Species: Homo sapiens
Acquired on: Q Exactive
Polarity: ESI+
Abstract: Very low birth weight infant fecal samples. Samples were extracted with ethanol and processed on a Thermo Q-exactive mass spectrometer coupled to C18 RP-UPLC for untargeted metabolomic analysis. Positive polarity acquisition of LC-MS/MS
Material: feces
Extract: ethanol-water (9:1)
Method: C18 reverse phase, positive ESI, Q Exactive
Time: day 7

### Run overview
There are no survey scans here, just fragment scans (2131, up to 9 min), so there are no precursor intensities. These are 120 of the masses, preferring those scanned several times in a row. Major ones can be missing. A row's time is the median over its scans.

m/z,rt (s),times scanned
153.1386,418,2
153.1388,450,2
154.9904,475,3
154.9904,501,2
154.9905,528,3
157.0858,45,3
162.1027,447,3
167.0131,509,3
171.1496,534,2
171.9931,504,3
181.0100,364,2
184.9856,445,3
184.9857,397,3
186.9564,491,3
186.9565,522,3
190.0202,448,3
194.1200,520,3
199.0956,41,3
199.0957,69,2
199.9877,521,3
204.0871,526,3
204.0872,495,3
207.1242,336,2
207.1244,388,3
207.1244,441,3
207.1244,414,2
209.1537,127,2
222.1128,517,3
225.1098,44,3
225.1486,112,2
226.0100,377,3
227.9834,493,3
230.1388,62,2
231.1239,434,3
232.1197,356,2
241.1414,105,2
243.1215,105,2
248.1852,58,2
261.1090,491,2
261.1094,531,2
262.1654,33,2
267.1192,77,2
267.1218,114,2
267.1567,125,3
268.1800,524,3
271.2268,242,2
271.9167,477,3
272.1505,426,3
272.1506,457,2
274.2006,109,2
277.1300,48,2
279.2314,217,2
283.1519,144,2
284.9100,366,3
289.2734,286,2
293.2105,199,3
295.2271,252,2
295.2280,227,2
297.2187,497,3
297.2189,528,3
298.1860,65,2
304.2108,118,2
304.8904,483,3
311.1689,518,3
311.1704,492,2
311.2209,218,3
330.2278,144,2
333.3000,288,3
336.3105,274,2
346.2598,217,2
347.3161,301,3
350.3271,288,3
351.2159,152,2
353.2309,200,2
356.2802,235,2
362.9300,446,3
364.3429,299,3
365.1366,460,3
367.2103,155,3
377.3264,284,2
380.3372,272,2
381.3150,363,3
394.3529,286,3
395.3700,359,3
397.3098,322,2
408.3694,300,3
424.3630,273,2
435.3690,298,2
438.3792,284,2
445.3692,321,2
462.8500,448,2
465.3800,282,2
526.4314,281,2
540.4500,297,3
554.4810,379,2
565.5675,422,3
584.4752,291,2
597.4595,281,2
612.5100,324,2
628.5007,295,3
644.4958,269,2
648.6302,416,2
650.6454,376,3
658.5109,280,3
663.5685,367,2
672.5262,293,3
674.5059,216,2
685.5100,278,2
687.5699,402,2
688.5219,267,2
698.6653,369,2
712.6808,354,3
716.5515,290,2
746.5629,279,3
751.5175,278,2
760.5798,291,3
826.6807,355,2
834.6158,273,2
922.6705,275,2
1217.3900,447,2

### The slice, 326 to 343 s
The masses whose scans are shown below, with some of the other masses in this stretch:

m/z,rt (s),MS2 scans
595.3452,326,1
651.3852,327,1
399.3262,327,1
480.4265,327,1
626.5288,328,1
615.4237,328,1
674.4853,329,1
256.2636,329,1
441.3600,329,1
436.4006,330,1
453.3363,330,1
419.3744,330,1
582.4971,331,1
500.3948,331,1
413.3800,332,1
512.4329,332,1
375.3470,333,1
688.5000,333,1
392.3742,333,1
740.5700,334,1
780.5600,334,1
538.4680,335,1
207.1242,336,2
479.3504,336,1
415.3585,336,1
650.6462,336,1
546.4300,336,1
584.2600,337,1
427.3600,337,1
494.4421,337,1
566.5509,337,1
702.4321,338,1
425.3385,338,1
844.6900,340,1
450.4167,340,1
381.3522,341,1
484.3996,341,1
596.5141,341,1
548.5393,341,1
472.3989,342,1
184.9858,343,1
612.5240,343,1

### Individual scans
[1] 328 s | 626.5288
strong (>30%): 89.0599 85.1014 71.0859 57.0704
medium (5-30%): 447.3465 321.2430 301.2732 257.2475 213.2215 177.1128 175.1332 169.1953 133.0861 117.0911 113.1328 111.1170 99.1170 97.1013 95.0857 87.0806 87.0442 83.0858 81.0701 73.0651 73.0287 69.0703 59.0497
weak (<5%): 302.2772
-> By mass alone: 133.0861 C6H13O3+, 89.0599 C4H9O2+, 85.1014 C6H13+, 71.0859 C5H11+, 57.0704 C4H9+. Formula: undetermined. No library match.

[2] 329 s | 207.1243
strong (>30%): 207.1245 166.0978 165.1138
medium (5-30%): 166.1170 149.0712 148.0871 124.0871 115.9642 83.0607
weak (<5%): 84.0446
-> The ion is C10H15N4O+.

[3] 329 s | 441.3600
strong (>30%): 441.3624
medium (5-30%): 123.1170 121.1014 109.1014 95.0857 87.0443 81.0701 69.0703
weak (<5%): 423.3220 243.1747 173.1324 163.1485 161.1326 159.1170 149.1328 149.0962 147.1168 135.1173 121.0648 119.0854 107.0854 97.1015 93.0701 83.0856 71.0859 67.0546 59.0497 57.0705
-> By mass alone: 121.1014 C9H13+, 109.1014 C8H13+, 95.0857 C7H11+, 81.0701 C6H9+, 69.0703 C5H9+. Formula candidates: C26H49O5+, score 0.44. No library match.

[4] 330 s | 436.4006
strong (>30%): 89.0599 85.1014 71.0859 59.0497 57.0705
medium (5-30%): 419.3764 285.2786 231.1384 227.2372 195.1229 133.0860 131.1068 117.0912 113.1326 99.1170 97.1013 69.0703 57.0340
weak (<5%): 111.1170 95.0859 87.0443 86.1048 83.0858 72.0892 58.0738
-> Tentatively CCCCCCCCCCCCOCC(C)OCC(C)OCC(C)OCC(C)O or a related isomer (C24H50O5, [M+NH4]+). Class: Organooxygen compounds.

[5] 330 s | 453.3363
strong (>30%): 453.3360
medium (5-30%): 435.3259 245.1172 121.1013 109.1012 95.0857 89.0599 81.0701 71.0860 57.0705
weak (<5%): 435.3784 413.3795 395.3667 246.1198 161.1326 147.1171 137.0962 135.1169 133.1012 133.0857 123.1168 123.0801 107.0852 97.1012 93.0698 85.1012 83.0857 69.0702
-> The ion is C30H45O3+.

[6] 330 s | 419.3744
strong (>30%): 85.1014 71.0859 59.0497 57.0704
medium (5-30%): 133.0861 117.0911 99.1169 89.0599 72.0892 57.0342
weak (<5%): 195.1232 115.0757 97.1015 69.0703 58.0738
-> Elutes with scan 4, and together they fit one molecule, C24H50O5, as [M+NH4]+ there and [M+H]+ here. Tentatively CCCCCCCCCCCCOCC(C)OCC(C)OCC(C)OCC(C)O or a related isomer (C24H50O5, [M+H]+). Class: Organooxygen compounds.

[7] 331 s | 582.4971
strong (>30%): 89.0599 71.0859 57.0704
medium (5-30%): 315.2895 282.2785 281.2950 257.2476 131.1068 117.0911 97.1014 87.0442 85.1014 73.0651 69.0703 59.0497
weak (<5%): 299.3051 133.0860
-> Peaks explained: 71.0859 C5H11+, 57.0704 C4H9+. Ion C31H68NO8+, likely [M+NH4]+ of C31H64O8; structure open. Class: Organooxygen compounds.
Structure candidates for C31H64O8 [M+NH4]+, most likely first: CCCCCCCCCCCCOCC(C)OCC(C)OCC(C)OCC(C)OCC(C)OCCOCCO: 9% | CCCCCCCCCCCCCOCC(C)OCC(C)OCC(C)OCC(C)OCCOCCOCCO: 4% | other: 87%

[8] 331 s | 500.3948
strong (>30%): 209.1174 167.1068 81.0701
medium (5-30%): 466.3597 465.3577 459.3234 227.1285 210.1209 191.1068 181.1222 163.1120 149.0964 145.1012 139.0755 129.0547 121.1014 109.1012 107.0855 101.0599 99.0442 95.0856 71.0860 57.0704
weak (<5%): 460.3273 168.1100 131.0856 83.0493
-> Assigned ions: 465.3577 C28H49O5+, 209.1174 C12H17O3+, 191.1068 C12H15O2+, 167.1068 C10H15O2+, 149.0964 C10H13O+, 81.0701 C6H9+. Ion C28H54NO6+, likely [M+NH4]+ of C28H50O6; structure open.

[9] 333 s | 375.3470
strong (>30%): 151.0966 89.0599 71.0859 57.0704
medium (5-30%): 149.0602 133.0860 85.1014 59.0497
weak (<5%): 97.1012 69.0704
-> Tentatively 1-[2-[2-(2-butoxyethoxy)ethoxy]ethoxy]dodecane, CCCCCCCCCCCCOCCOCCOCCOCCCC or a related isomer (C22H46O4, [M+H]+). Class: Organooxygen compounds.

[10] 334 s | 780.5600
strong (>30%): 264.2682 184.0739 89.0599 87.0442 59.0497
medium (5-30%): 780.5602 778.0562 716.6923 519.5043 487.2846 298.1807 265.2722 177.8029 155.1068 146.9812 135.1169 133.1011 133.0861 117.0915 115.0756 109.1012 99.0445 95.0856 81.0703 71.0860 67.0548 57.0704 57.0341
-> By mass alone: 117.0915 C6H13O2+, 89.0599 C4H9O2+, 87.0442 C4H7O2+, 59.0497 C3H7O+, 57.0704 C4H9+. Formula: undetermined. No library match.

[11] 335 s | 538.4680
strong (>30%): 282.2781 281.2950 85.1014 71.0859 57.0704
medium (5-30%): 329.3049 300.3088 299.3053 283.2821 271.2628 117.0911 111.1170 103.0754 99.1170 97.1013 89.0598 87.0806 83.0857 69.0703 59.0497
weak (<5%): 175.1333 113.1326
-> The ion is C29H64NO7+.

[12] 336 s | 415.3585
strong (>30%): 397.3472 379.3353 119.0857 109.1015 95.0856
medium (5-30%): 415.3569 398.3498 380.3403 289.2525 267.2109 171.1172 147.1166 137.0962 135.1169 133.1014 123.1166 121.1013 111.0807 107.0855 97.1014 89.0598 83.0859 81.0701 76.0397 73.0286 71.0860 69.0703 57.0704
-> Assigned ions: 397.3472 C28H45O+, 379.3353 C28H43+, 171.1172 C13H15+, 119.0857 C9H11+, 109.1015 C8H13+, 95.0856 C7H11+. The ion is C28H47O2+. Class: Steroids and steroid derivatives.

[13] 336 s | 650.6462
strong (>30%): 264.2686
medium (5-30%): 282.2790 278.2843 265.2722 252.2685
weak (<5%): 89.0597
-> The fragments point to ceramide: Cer 18:1;O2/24:0, C42H83NO3, [M+H]+.

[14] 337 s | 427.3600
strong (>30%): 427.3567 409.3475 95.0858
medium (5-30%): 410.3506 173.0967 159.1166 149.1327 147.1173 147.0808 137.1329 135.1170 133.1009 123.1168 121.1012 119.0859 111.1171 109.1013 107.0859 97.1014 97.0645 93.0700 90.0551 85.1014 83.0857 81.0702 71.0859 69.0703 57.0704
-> Fragments: 409.3475 C29H45O+, 95.0858 C7H11+, 81.0702 C6H9+. The ion is C29H47O2+. Class: Steroids and steroid derivatives.
Structure candidates for C29H46O2 [M+H]+, most likely first: CCC(CCC(C)C1CCC2(C)C1CCC1C2CC(=O)C2=CC(=O)CCC21C)C(C)C: 7% | CCC(CCC(C)C1CCC2C3=CC(=O)C4CC(=O)CCC4(C)C3CCC21C)C(C)C (in silico): 6% | other: 87%

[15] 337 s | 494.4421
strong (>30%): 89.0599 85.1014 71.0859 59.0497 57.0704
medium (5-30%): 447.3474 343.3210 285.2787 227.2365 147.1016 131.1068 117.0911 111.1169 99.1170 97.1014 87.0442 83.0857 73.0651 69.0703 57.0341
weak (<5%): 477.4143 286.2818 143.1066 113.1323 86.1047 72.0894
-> Tentatively CCCCCCCCCCCCCCCCCOCCOCCOCCOCCOCCO or a related isomer (C27H56O6, [M+NH4]+). Class: Organooxygen compounds.
Structure candidates for C27H56O6 [M+NH4]+, most likely first: CCCCCCCCCCCCCCCCCOCCOCCOCCOCCOCCO: 8% | CCCCCCCCCCCCCCOCC(C)OCC(C)OCC(C)OCCOCCO: 3% | other: 89%

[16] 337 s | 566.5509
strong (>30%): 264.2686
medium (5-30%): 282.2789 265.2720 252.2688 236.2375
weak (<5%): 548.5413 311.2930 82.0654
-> Fragment formulas: 264.2686 C18H34N+, 236.2375 C16H30N+. ceramide; Cer 18:1;O2/18:0; C36H71NO3; [M+H]+.

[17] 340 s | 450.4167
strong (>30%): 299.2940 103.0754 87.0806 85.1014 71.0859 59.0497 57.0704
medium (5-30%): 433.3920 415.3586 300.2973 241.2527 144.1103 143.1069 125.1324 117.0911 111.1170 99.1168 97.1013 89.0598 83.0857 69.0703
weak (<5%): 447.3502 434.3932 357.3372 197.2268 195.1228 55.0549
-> Ion C25H56NO5+, likely [M+NH4]+ of C25H52O5; structure open.
Structure candidates for C25H52O5 [M+NH4]+, most likely first: CCCCCCCCCCCCCOCC(C)OCC(C)OCC(C)OCC(C)O (in silico): 19% | other: 81%

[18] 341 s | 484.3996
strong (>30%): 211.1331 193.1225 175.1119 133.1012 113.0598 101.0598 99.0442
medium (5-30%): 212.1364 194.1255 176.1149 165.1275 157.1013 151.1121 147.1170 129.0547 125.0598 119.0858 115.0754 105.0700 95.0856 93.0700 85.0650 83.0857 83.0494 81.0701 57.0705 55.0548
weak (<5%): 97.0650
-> Ion C28H54NO5+, likely [M+NH4]+ of C28H50O5; structure open.

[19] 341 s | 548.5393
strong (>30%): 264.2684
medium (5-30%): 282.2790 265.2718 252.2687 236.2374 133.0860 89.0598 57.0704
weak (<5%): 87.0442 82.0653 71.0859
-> Appears at about the same time as scan 16, and the two masses fit one molecule, C36H71NO3, as [M+H]+ there and [M+H-H2O]+ here. Assigned ions: 282.2790 C18H36NO+, 264.2684 C18H34N+, 252.2687 C17H34N+, 236.2374 C16H30N+. ceramide; Cer 18:1;O2/18:0; C36H71NO3; [M+H-H2O]+.

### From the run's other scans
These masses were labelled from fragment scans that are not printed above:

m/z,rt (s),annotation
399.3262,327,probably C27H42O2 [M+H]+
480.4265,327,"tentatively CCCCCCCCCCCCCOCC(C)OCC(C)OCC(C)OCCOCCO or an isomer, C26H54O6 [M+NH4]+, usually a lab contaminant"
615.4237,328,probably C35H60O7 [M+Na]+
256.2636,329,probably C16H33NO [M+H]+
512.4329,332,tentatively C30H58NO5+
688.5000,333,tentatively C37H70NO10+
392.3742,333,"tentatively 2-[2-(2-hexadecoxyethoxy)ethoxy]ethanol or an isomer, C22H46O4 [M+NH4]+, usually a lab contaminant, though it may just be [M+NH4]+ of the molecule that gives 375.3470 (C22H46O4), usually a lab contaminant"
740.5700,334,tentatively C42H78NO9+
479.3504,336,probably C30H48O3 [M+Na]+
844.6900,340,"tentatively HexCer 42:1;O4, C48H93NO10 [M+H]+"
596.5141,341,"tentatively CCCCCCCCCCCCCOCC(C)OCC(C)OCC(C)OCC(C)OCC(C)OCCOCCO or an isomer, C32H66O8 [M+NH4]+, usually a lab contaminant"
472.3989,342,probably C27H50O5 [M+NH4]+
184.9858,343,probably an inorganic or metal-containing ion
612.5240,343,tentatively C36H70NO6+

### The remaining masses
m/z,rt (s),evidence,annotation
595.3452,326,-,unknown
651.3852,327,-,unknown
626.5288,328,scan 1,unknown
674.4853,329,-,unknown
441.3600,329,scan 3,unknown
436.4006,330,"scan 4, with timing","probably [M+NH4]+ of the molecule that gives 419.3744 (tentatively CCCCCCCCCCCCOCC(C)OCC(C)OCC(C)OCC(C)O or an isomer), usually a lab contaminant"
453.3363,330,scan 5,C30H45O3+
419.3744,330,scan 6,"tentatively CCCCCCCCCCCCOCC(C)OCC(C)OCC(C)OCC(C)O or an isomer, C24H50O5 [M+H]+, usually a lab contaminant"
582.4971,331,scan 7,probably C31H64O8 [M+NH4]+
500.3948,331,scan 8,probably C28H50O6 [M+NH4]+
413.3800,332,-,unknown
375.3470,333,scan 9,"tentatively 1-[2-[2-(2-butoxyethoxy)ethoxy]ethoxy]dodecane or an isomer, C22H46O4 [M+H]+, usually a lab contaminant"
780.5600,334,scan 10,unknown
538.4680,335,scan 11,C29H64NO7+
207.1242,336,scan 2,C10H15N4O+
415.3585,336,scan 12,C28H47O2+
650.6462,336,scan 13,"Cer 18:1;O2/24:0, C42H83NO3 [M+H]+"
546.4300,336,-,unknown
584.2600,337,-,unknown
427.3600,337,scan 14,C29H47O2+
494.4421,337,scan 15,"tentatively CCCCCCCCCCCCCCCCCOCCOCCOCCOCCOCCO or an isomer, C27H56O6 [M+NH4]+, usually a lab contaminant"
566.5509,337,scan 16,"Cer 18:1;O2/18:0, C36H71NO3 [M+H]+"
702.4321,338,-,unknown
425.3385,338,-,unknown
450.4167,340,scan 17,probably C25H52O5 [M+NH4]+
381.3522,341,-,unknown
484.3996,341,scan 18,probably C28H50O5 [M+NH4]+
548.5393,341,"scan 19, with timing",probably [M+H-H2O]+ of the molecule that gives 566.5509 (Cer 18:1;O2/18:0)

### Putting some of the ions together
- At 330 s, 2 masses probably come from one molecule, tentatively CCCCCCCCCCCCOCC(C)OCC(C)OCC(C)OCC(C)O or an isomer (C24H50O5), usually a lab contaminant: 419.3744 [M+H]+ and 436.4006 [M+NH4]+.
- At 337 s, 2 masses probably come from one molecule, Cer 18:1;O2/18:0 (C36H71NO3): 566.5509 [M+H]+ and 548.5393 [M+H-H2O]+.